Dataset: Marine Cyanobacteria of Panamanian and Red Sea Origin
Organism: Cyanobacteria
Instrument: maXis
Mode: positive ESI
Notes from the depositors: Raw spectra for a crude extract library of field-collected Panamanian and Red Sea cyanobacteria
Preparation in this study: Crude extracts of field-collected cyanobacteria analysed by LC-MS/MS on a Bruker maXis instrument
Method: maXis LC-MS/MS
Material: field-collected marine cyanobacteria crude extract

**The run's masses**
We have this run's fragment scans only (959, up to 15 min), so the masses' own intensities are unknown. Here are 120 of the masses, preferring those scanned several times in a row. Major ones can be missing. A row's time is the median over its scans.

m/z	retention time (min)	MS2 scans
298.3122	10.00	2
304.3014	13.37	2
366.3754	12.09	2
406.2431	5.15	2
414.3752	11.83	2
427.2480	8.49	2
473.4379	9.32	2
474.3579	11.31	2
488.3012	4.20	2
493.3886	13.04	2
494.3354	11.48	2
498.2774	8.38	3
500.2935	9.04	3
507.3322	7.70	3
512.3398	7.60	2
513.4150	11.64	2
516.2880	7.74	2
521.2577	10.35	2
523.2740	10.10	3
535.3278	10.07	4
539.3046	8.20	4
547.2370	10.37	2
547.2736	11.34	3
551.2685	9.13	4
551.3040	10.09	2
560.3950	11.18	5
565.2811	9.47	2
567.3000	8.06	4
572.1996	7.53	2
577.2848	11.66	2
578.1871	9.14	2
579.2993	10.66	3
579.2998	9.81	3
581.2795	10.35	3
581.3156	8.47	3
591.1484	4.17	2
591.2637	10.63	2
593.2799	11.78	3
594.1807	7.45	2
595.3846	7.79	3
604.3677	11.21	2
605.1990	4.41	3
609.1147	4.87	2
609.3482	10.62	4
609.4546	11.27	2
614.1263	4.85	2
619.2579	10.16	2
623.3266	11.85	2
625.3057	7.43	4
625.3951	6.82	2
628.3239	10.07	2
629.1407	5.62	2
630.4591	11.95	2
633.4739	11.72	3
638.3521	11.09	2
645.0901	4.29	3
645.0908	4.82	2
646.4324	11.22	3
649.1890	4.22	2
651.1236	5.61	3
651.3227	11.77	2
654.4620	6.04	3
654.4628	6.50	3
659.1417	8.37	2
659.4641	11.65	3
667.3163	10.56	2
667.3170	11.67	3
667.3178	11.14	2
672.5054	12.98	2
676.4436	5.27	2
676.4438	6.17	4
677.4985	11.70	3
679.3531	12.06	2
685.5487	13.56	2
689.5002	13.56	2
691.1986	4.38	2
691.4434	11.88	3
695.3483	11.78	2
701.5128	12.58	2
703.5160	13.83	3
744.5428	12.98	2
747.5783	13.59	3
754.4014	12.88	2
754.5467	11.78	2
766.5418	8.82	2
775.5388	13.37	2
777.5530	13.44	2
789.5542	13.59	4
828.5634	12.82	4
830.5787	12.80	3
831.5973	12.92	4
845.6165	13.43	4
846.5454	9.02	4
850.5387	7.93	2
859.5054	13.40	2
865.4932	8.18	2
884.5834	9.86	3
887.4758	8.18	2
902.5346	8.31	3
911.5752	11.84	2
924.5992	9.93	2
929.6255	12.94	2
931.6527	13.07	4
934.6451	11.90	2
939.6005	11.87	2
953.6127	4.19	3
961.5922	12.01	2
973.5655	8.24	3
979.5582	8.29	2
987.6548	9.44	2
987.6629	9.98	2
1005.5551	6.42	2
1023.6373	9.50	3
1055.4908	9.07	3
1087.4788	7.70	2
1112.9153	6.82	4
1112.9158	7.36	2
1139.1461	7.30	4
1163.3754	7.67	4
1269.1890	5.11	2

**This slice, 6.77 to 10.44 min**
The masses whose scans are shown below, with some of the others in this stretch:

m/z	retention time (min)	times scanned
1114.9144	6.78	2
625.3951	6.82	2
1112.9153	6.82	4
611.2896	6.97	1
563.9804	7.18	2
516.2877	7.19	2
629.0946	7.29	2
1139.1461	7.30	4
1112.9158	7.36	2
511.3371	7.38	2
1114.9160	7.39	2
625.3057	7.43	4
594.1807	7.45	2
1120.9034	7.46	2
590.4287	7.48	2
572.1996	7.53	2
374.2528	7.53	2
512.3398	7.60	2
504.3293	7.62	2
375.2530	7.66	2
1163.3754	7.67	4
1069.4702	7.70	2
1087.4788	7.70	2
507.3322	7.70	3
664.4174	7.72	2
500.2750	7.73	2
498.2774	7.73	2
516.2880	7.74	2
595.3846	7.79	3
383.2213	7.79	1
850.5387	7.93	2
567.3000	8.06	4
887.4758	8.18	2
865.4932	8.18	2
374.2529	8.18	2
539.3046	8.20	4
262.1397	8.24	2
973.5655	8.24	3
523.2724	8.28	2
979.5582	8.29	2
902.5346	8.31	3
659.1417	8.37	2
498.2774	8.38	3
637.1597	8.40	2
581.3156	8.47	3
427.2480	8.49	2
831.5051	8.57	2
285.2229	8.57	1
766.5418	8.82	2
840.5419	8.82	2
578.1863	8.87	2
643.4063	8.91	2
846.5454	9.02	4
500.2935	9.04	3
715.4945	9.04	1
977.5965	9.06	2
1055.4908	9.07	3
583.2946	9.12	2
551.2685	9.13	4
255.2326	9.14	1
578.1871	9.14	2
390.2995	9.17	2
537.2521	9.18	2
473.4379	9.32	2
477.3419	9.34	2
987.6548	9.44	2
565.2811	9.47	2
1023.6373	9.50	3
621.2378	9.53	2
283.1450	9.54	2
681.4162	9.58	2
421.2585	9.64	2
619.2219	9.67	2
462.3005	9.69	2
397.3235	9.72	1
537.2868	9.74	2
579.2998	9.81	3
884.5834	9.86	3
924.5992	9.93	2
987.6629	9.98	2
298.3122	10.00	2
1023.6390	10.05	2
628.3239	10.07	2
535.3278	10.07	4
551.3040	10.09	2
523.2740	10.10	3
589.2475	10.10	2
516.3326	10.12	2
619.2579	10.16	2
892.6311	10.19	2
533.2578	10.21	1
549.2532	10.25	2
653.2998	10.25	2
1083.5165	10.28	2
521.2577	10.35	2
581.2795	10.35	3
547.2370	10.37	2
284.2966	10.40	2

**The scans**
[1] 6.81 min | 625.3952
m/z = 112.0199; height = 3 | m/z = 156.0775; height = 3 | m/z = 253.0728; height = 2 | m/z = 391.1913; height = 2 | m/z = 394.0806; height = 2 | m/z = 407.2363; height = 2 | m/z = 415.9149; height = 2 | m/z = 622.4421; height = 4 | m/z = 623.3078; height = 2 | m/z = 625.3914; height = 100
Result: The ion is C32H58NaO10+. Another ion of the same compound would help confirm this.

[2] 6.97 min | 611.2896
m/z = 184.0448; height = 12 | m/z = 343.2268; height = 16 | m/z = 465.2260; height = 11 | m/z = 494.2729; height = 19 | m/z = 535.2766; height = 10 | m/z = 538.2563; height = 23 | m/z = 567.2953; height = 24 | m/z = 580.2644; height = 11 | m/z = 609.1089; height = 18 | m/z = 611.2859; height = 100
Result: Likely formula C35H38N4O6 ([M+H]+, ion C35H39N4O6+). This scan alone may not settle the call.
Peak assignments: 494.2729 = C33H36NO3+; 538.2563 = C34H36NO5+ (loss of CH3N3O); 567.2953 = C34H39N4O4+ (loss of CO2); 611.2859 = C35H39N4O6+ (precursor)

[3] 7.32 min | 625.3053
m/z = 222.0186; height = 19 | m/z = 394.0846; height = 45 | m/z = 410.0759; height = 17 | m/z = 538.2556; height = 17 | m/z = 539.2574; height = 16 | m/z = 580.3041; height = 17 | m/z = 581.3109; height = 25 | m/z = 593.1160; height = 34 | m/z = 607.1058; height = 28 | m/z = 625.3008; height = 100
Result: Likely formula C36H40N4O6 ([M+H]+, ion C36H41N4O6+). This scan alone may not settle the call.
Peak assignments: 394.0846 = C23H12N3O4+; 410.0759 = C23H12N3O5+; 539.2574 = C33H35N2O5+ (loss of C3H6N2O); 581.3109 = C35H41N4O4+ (loss of CO2); 625.3008 = C36H41N4O6+ (precursor)

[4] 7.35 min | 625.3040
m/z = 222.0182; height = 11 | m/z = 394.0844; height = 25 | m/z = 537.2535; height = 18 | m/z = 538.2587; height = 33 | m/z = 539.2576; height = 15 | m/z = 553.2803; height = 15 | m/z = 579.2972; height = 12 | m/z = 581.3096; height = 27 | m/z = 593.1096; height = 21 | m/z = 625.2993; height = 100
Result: Likely formula C36H40N4O6 ([M+H]+, ion C36H41N4O6+). This scan alone may not settle the call.
Peak assignments: 394.0844 = C23H12N3O4+; 537.2535 = C32H33N4O4+ (loss of C4H8O2); 538.2587 = C34H36NO5+ (loss of C2H5N3O); 539.2576 = C33H35N2O5+ (loss of C3H6N2O); 553.2803 = C33H37N4O4+ (loss of C3H4O2); 579.2972 = C35H39N4O4+ (loss of CH2O2); 581.3096 = C35H41N4O4+ (loss of CO2); 625.2993 = C36H41N4O6+ (precursor)

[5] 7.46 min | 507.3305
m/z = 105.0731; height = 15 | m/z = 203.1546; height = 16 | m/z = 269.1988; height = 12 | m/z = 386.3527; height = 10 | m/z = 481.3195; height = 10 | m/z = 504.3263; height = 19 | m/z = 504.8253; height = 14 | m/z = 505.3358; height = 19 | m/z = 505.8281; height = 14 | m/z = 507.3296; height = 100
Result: Best ion formula, uncertain: C29H47O7+. This scan alone may not settle the call.

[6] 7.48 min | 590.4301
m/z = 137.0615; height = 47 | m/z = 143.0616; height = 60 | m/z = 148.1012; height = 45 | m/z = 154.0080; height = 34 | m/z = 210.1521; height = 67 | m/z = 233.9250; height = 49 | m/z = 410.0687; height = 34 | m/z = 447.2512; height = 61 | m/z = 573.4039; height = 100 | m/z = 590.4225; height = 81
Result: Best ion formula, uncertain: C31H60NO9+. This scan alone may not settle the call. Much of the strong signal is not assigned to this ion.

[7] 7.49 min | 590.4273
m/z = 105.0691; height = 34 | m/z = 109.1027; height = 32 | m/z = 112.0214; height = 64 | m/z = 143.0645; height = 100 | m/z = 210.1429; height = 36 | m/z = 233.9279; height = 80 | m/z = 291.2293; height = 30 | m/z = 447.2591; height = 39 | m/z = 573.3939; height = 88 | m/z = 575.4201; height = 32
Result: Best ion formula, uncertain: C31H60NO9+. This scan alone may not settle the call. Much of the strong signal is not assigned to this ion.

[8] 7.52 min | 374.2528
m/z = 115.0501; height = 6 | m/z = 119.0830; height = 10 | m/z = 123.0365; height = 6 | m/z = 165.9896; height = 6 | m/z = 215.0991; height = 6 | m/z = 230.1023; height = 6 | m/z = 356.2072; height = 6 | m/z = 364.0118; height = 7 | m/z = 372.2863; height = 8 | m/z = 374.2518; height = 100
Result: The ion is C23H36NOS+. This scan alone may not settle the call.

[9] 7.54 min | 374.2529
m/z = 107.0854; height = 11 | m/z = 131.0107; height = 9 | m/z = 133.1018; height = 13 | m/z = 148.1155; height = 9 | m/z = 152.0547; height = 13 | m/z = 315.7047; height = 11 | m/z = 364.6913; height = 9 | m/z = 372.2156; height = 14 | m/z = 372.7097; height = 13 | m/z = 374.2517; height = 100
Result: The ion is C23H36NOS+.

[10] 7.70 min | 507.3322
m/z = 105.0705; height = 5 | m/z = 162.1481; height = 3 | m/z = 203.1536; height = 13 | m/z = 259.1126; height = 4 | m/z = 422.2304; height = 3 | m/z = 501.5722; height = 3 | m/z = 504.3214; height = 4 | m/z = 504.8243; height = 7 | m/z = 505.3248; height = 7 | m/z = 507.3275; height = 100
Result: Best ion formula, uncertain: C29H47O7+. This scan alone may not settle the call.

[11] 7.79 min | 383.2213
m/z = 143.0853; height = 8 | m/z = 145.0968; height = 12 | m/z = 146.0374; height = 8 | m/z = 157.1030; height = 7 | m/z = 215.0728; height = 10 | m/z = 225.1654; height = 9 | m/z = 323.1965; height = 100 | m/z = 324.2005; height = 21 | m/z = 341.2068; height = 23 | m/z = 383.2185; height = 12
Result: Likely formula C22H32O4 ([M+Na]+, ion C22H32NaO4+).
Peak assignments: 143.0853 = C11H11+; 157.1030 = C12H13+; 215.0728 = C13H11O3+; 225.1654 = C17H21+; 323.1965 = C20H28NaO2+ (loss of C2H4O2); 341.2068 = C20H30NaO3+ (loss of C2H2O); 383.2185 = C22H32NaO4+ (precursor)

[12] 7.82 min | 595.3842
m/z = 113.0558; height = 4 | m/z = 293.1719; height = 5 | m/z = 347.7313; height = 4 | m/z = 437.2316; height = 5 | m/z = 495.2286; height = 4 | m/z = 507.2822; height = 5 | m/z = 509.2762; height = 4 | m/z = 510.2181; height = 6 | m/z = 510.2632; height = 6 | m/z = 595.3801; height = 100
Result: Best ion formula, uncertain: C31H56NaO9+. Another ion of the same compound would help confirm this.

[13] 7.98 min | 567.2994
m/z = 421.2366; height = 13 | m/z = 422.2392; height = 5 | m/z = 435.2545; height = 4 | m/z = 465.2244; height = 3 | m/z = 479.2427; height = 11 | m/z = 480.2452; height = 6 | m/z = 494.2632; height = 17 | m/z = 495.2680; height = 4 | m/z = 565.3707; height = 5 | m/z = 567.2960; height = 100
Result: Likely formula C34H38N4O4 ([M+H]+, ion C34H39N4O4+).
Peak assignments: 435.2545 = C29H31N4+; 465.2244 = C29H29N4O2+; 479.2427 = C30H31N4O2+ (loss of C4H8O2); 567.2960 = C34H39N4O4+ (precursor)

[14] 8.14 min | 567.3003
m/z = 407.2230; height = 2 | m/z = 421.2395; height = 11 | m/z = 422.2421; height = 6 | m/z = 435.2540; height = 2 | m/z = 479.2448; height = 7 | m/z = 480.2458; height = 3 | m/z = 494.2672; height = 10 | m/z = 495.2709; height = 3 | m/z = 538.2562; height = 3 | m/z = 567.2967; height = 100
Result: Likely formula C34H38N4O4 ([M+H]+, ion C34H39N4O4+). This scan alone may not settle the call.
Peak assignments: 421.2395 = C28H29N4+; 435.2540 = C29H31N4+; 479.2448 = C30H31N4O2+ (loss of C4H8O2); 494.2672 = C33H36NO3+ (loss of CH3N3O); 567.2967 = C34H39N4O4+ (precursor)

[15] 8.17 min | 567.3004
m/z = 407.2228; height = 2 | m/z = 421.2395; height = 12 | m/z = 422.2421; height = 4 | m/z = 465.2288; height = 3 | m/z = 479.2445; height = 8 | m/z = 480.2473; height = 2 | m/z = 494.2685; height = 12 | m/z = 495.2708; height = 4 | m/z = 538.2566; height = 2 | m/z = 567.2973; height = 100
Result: Likely formula C34H38N4O4 ([M+H]+, ion C34H39N4O4+).
Peak assignments: 421.2395 = C28H29N4+; 465.2288 = C29H29N4O2+; 479.2445 = C30H31N4O2+ (loss of C4H8O2); 494.2685 = C33H36NO3+ (loss of CH3N3O); 567.2973 = C34H39N4O4+ (precursor)

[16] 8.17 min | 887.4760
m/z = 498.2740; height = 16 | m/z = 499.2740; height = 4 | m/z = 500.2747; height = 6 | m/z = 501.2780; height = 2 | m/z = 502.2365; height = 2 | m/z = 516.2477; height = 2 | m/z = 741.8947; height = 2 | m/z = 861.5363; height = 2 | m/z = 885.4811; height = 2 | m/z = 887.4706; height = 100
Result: Likely formula C46H68N6O8S ([M+Na]+, ion C46H68N6NaO8S+). Another ion of the same compound would help confirm this.

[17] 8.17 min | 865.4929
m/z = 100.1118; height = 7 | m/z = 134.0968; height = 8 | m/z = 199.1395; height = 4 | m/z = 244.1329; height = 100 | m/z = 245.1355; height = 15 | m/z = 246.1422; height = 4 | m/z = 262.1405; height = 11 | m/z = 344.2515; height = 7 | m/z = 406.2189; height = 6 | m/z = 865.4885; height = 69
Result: Comes out with scan 16, and together they fit one molecule, C46H68N6O8S, as [M+Na]+ there and [M+H]+ here. That would make the ion C46H69N6O8S+.
Peak assignments: 100.1118 = C6H14N+; 134.0968 = C9H12N+; 244.1329 = C15H18NO2+; 246.1422 = C10H20N3O4+; 262.1405 = C10H20N3O5+; 865.4885 = C46H69N6O8S+ (precursor)

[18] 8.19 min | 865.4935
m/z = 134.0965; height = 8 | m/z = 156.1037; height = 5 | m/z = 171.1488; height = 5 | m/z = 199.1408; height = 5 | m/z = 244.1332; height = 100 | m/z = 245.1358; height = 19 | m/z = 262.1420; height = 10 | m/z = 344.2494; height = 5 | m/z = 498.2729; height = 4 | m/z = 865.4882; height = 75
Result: Comes out with scan 16, and together they fit one molecule, C46H68N6O8S, as [M+Na]+ there and [M+H]+ here. That would make the ion C46H69N6O8S+.
Peak assignments: 134.0965 = C9H12N+; 156.1037 = C8H14NO2+; 171.1488 = C9H19N2O+; 244.1332 = C15H18NO2+; 344.2494 = C16H34N5OS+; 865.4882 = C46H69N6O8S+ (precursor)
Candidates for C46H68N6O8S [M+H]+, with the chance of each: Precarriebowmide, CCCC1NC(=O)C(C)NC(=O)C(CC(C)C)N(C)C(=O)C(Cc2ccccc2)NC(=O)C(CCSC)NC(=O)C(Cc2ccccc2)N(C)C(=O)C(C(C)C)OC(=O)C1C 44%; none of these 56%

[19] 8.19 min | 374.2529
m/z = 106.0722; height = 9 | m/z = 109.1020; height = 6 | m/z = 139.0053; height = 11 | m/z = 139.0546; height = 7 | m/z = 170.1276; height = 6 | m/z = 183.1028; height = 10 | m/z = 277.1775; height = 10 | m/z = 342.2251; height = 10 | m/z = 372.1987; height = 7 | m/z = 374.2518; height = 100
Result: Best ion formula, uncertain: C23H36NOS+. This scan alone may not settle the call.

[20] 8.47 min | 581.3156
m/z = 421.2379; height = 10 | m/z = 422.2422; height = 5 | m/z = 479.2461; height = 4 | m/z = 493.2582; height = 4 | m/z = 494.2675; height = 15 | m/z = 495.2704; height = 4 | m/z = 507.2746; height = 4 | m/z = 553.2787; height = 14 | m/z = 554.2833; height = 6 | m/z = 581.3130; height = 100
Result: Likely formula C35H40N4O4 ([M+H]+, ion C35H41N4O4+).
Peak assignments: 422.2422 = C25H32N3O3+; 479.2461 = C30H31N4O2+; 493.2582 = C31H33N4O2+ (loss of C4H8O2); 494.2675 = C33H36NO3+ (loss of C2H5N3O); 507.2746 = C32H35N4O2+ (loss of C3H6O2); 553.2787 = C33H37N4O4+ (loss of C2H4); 581.3130 = C35H41N4O4+ (precursor)

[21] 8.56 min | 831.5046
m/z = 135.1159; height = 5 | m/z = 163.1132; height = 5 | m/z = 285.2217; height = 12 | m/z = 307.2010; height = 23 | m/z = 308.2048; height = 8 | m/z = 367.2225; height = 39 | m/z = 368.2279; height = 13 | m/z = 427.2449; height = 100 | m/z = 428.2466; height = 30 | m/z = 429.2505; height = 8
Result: The ion is C48H72NaO10+. Class: Prenol lipids.
Peak assignments: 163.1132 = C11H15O+; 307.2010 = C20H28NaO+; 367.2225 = C22H32NaO3+

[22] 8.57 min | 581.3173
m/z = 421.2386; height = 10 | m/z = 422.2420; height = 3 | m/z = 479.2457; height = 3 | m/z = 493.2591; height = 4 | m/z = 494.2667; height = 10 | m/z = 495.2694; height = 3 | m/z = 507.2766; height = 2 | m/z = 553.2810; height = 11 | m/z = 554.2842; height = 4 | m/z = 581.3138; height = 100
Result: Likely formula C35H40N4O4 ([M+H]+, ion C35H41N4O4+).
Peak assignments: 479.2457 = C30H31N4O2+; 493.2591 = C31H33N4O2+ (loss of C4H8O2); 494.2667 = C33H36NO3+ (loss of C2H5N3O); 507.2766 = C32H35N4O2+ (loss of C3H6O2); 553.2810 = C33H37N4O4+ (loss of C2H4); 581.3138 = C35H41N4O4+ (precursor)

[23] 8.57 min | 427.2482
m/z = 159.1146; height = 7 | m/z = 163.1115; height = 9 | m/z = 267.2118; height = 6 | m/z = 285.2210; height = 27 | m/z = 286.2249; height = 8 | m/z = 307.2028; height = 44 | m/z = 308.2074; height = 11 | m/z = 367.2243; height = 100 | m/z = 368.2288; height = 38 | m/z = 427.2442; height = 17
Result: Likely formula C24H36O5 ([M+Na]+, ion C24H36NaO5+).
Peak assignments: 163.1115 = C11H15O+; 267.2118 = C20H27+; 367.2243 = C22H32NaO3+ (loss of C2H4O2); 427.2442 = C24H36NaO5+ (precursor)

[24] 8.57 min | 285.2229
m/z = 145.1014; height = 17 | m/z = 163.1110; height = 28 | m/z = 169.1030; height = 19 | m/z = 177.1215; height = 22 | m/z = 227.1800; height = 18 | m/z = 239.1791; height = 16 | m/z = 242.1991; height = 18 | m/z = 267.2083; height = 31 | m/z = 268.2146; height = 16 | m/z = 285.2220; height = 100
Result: Best ion formula, uncertain: C20H29O+.
Peak assignments: 145.1014 = C11H13+; 163.1110 = C11H15O+; 169.1030 = C13H13+; 227.1800 = C17H23+ (loss of C3H6O); 239.1791 = C18H23+ (loss of C2H6O); 267.2083 = C20H27+ (loss of H2O); 285.2220 = C20H29O+ (precursor)

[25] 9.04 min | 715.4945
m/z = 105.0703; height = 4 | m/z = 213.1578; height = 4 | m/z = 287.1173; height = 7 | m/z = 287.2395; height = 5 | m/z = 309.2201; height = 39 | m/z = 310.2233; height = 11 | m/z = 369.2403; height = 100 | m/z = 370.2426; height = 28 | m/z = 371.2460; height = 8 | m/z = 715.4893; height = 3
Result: Best ion formula, uncertain: C44H68NaO6+.
Peak assignments: 287.2395 = C20H31O+; 715.4893 = C44H68NaO6+ (precursor)

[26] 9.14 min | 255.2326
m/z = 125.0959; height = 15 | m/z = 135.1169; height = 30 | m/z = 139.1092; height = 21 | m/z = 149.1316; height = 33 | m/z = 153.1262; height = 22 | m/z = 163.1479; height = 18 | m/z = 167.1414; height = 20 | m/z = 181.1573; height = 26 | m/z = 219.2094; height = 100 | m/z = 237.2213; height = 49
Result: The ion is C16H31O2+.
Peak assignments: 125.0959 = C8H13O+; 135.1169 = C10H15+; 153.1262 = C10H17O+; 167.1414 = C11H19O+ (loss of C5H12O); 181.1573 = C12H21O+ (loss of C4H10O); 219.2094 = C16H27+ (loss of 2 H2O); 237.2213 = C16H29O+ (loss of H2O)

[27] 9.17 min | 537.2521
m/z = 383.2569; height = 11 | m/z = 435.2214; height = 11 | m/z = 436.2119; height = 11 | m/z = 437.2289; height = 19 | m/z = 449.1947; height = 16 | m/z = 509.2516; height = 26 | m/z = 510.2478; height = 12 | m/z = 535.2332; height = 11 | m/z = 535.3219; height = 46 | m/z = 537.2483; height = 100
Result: Best ion formula, uncertain: C32H33N4O4+. This scan alone may not settle the call.

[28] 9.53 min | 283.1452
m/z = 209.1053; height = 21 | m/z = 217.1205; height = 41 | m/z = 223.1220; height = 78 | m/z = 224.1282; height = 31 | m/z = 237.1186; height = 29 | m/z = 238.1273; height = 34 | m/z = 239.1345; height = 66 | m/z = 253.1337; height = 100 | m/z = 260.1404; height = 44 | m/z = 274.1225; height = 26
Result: Best ion formula, uncertain: C17H19N2O2+.
Peak assignments: 209.1053 = C14H13N2+ (loss of C3H6O2); 217.1205 = C14H17O2+ (loss of C3H2N2); 223.1220 = C15H15N2+ (loss of C2H4O2); 253.1337 = C16H17N2O+ (loss of CH2O)

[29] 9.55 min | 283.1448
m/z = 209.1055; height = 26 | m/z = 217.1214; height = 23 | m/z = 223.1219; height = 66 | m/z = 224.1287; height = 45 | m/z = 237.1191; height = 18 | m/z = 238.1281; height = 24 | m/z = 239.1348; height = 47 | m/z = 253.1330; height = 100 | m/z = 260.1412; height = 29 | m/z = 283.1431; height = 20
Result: Best ion formula, uncertain: C17H19N2O2+.
Peak assignments: 209.1055 = C14H13N2+ (loss of C3H6O2); 217.1214 = C14H17O2+ (loss of C3H2N2); 223.1219 = C15H15N2+ (loss of C2H4O2); 253.1330 = C16H17N2O+ (loss of CH2O); 283.1431 = C17H19N2O2+ (precursor)

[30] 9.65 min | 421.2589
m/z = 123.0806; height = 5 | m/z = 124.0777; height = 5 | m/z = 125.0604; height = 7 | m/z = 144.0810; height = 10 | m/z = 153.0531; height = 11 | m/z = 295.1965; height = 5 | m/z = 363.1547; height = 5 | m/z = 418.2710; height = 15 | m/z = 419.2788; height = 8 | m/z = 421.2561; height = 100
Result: Best ion formula, uncertain: C25H35F2O3+. This scan alone may not settle the call.

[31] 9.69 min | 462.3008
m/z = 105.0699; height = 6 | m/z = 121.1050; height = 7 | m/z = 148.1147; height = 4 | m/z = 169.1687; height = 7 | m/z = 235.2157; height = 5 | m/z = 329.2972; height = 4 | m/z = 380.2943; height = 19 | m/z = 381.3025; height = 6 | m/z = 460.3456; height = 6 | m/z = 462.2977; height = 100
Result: Best ion formula, uncertain: C28H41NNaO3+. Another ion of the same compound would help confirm this.

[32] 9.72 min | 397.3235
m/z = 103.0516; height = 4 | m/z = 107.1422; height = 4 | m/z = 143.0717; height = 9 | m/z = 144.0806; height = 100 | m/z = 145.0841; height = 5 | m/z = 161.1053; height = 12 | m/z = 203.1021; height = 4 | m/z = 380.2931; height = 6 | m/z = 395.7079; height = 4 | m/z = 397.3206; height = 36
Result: Likely formula C26H40N2O ([M+H]+, ion C26H41N2O+). Class: Indoles and derivatives.
Peak assignments: 144.0806 = C10H10N+; 380.2931 = C26H38NO+ (loss of NH3); 397.3206 = C26H41N2O+ (precursor)

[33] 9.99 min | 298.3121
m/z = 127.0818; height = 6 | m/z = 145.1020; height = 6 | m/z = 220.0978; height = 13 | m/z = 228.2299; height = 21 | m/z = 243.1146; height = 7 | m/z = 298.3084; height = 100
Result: Best ion formula, uncertain: C19H40NO+. This scan alone may not settle the call.

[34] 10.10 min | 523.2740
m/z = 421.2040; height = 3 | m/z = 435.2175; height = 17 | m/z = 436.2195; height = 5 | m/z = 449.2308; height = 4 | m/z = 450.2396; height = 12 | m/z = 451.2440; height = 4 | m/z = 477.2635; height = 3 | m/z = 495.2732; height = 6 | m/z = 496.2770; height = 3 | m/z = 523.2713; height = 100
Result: Likely formula C32H34N4O3 ([M+H]+, ion C32H35N4O3+). Class: Tetrapyrroles and derivatives.
Peak assignments: 421.2040 = C27H25N4O+; 435.2175 = C28H27N4O+ (loss of C4H8O2); 449.2308 = C29H29N4O+ (loss of C3H6O2); 450.2396 = C31H32NO2+ (loss of CH3N3O); 477.2635 = C31H33N4O+ (loss of CH2O2); 495.2732 = C31H35N4O2+ (loss of CO); 523.2713 = C32H35N4O3+ (precursor)

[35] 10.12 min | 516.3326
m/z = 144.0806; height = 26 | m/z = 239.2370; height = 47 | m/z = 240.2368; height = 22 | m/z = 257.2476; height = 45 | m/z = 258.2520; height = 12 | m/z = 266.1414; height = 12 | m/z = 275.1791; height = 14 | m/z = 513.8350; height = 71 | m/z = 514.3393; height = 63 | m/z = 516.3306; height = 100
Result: Best ion formula, uncertain: C28H47NNaO6+. This scan alone may not settle the call.
Peak assignments: 144.0806 = C10H10N+; 239.2370 = C16H31O+; 257.2476 = C16H33O2+; 266.1414 = C14H20NO4+; 516.3306 = C28H47NNaO6+ (precursor)

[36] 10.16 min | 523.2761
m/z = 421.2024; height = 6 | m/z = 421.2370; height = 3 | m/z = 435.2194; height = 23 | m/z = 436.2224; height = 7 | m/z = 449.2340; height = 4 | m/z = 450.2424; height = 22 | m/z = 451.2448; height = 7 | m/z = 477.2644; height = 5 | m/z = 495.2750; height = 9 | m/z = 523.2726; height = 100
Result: Likely formula C32H34N4O3 ([M+H]+, ion C32H35N4O3+).
Peak assignments: 421.2024 = C27H25N4O+; 421.2370 = C28H29N4+; 435.2194 = C28H27N4O+ (loss of C4H8O2); 449.2340 = C29H29N4O+ (loss of C3H6O2); 450.2424 = C31H32NO2+ (loss of CH3N3O); 477.2644 = C31H33N4O+ (loss of CH2O2); 495.2750 = C31H35N4O2+ (loss of CO); 523.2726 = C32H35N4O3+ (precursor)

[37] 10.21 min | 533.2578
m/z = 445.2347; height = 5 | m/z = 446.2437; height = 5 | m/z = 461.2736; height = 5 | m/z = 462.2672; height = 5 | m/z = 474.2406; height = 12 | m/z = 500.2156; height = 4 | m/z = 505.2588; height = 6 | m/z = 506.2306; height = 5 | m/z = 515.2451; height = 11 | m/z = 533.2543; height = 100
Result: Best ion formula, uncertain: C33H33N4O3+. This scan alone may not settle the call.

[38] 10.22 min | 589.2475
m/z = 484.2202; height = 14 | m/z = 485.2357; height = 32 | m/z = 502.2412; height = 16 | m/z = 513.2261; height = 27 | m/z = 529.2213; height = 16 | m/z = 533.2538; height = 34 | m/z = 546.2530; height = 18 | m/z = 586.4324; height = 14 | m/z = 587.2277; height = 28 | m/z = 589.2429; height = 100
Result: Likely formula C35H32N4O5 ([M+H]+, ion C35H33N4O5+). This scan alone may not settle the call.
Peak assignments: 484.2202 = C29H30N3O4+; 502.2412 = C34H32NO3+ (loss of CHN3O2); 513.2261 = C33H29N4O2+ (loss of C2H4O3); 529.2213 = C33H29N4O3+ (loss of C2H4O2); 533.2538 = C33H33N4O3+ (loss of C2O2); 589.2429 = C35H33N4O5+ (precursor)
Candidates for C35H32N4O5 [M+H]+, with the chance of each: C=Cc1c(C)c2cc3nc(c4c5[nH]c(cc6nc(cc1[nH]2)C(C)=C6CC)c(C)c5C(=O)C4C(=O)OC)C(C=CC(=O)O)=C3C 31%; none of these 69%

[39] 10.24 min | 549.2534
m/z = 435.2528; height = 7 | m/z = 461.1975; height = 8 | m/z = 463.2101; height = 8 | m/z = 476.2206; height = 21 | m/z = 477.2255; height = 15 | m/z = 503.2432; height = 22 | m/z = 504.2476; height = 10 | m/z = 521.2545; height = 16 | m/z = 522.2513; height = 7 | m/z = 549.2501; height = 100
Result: Likely formula C33H32N4O4 ([M+H]+, ion C33H33N4O4+). This scan alone may not settle the call.
Peak assignments: 435.2528 = C29H31N4+; 461.1975 = C29H25N4O2+ (loss of C4H8O2); 463.2101 = C29H27N4O2+ (loss of C4H6O2); 476.2206 = C32H30NO3+ (loss of CH3N3O); 477.2255 = C30H29N4O2+ (loss of C3H4O2); 503.2432 = C32H31N4O2+ (loss of CH2O2); 521.2545 = C32H33N4O3+ (loss of CO); 549.2501 = C33H33N4O4+ (precursor)
Candidates for C33H32N4O4 [M+H]+, with the chance of each: C=Cc1c(C)c2cc3nc4c5c6nc(cc7[nH]c(cc1[nH]2)c(C)c7CC)C(C)=C6C(=O)OC5(O)C(=O)CCC4C3C 7%; C=CC1=C(C)c2cc3[nH]c(c4c5[nH]c(cc6nc(cc1n2)C(C)=C6CC)c(C)c5C(=O)OC4=O)C(CCC=O)C3C (in silico) 7%; none of these 86%

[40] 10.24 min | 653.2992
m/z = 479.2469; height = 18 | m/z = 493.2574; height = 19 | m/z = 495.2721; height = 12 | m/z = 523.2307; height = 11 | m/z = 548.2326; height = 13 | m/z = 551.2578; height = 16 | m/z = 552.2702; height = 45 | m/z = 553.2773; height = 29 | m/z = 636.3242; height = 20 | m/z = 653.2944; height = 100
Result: Likely formula C37H40N4O7 ([M+H]+, ion C37H41N4O7+). This scan alone may not settle the call.
Peak assignments: 523.2307 = C31H31N4O4+; 551.2578 = C34H35N2O5+; 553.2773 = C33H37N4O4+; 653.2944 = C37H41N4O7+ (precursor)

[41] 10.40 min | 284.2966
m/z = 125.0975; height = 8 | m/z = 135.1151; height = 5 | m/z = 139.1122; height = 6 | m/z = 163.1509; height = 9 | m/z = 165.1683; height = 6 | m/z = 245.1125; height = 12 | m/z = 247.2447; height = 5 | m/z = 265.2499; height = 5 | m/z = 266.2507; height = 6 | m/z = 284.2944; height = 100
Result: Best ion formula, uncertain: C18H38NO+. This scan alone may not settle the call.

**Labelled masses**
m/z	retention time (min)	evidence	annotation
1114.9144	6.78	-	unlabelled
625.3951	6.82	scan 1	probably C32H58NaO10+
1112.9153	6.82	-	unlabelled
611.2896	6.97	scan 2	probably C35H38N4O6 [M+H]+
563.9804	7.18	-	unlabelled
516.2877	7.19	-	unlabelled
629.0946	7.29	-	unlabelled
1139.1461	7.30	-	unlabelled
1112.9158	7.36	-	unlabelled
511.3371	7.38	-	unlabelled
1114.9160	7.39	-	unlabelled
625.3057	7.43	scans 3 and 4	probably C36H40N4O6 [M+H]+
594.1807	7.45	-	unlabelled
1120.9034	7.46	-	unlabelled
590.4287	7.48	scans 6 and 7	tentatively C31H60NO9+ (the spectrum may be mixed)
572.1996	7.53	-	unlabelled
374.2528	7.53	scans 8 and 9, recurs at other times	probably C23H36NOS+ (perhaps background, or a peak's tail)
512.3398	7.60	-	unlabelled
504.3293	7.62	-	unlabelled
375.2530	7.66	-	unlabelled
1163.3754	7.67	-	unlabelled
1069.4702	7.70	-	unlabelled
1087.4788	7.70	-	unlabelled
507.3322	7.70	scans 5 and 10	tentatively C29H47O7+, in a PEG-type series, so probably a contaminant
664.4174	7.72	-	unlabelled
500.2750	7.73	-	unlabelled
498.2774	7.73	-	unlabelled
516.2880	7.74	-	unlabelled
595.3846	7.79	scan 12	tentatively C31H56NaO9+, in a PEG-type series, so probably a contaminant
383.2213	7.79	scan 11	probably C22H32O4 [M+Na]+
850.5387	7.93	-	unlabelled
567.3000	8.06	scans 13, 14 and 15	probably C34H38N4O4 [M+H]+
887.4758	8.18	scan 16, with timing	probably [M+Na]+ of the molecule that gives 865.4932 (C46H68N6O8S)
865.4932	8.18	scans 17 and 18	probably C46H68N6O8S [M+H]+
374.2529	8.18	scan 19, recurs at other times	tentatively C23H36NOS+ (perhaps background, or a peak's tail)
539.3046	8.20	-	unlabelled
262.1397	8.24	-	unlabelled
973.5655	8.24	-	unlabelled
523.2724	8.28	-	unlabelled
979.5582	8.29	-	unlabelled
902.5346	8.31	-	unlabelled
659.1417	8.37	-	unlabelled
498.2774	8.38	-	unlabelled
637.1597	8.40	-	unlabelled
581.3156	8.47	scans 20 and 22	probably C35H40N4O4 [M+H]+
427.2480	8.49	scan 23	probably C24H36O5 [M+Na]+
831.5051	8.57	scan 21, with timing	probably [2M+Na]+ of the molecule that gives 427.2480 (C24H36O5)
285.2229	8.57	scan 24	tentatively C20H29O+
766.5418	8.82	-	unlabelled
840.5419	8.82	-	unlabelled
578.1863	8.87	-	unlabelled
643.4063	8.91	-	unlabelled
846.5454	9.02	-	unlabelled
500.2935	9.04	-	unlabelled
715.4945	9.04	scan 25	tentatively C44H68NaO6+
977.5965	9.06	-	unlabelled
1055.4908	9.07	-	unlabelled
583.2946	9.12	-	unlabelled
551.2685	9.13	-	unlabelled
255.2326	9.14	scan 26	C16H31O2+
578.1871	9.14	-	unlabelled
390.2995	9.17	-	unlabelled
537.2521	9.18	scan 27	tentatively C32H33N4O4+
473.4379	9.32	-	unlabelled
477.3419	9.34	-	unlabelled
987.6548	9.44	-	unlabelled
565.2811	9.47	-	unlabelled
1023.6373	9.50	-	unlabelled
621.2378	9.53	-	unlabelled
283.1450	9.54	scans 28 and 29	tentatively C17H19N2O2+
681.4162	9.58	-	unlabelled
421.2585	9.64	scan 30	tentatively C25H35F2O3+
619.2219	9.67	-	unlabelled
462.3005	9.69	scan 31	tentatively C28H41NNaO3+
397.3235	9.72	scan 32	probably C26H40N2O [M+H]+
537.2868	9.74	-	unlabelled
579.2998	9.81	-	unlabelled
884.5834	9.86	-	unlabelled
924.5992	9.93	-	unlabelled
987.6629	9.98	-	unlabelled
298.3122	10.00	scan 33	tentatively C19H40NO+
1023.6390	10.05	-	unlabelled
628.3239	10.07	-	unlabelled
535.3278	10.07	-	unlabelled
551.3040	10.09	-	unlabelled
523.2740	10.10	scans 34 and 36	probably C32H34N4O3 [M+H]+
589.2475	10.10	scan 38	probably C35H32N4O5 [M+H]+
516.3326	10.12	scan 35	tentatively C28H47NNaO6+
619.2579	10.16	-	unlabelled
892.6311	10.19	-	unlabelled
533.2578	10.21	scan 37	tentatively C33H33N4O3+
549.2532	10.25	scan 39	probably C33H32N4O4 [M+H]+
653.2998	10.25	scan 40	probably C37H40N4O7 [M+H]+
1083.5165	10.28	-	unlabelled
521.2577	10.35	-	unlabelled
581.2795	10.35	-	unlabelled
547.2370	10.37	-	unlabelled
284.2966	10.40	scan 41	tentatively C18H38NO+

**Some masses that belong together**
- At 8.18 min, 2 masses probably come from one molecule, C46H68N6O8S: 865.4932 [M+H]+ and 887.4758 [M+Na]+.
- At 8.49 min, 2 masses probably come from one molecule, C24H36O5: 427.2480 [M+Na]+ and 831.5051 [2M+Na]+.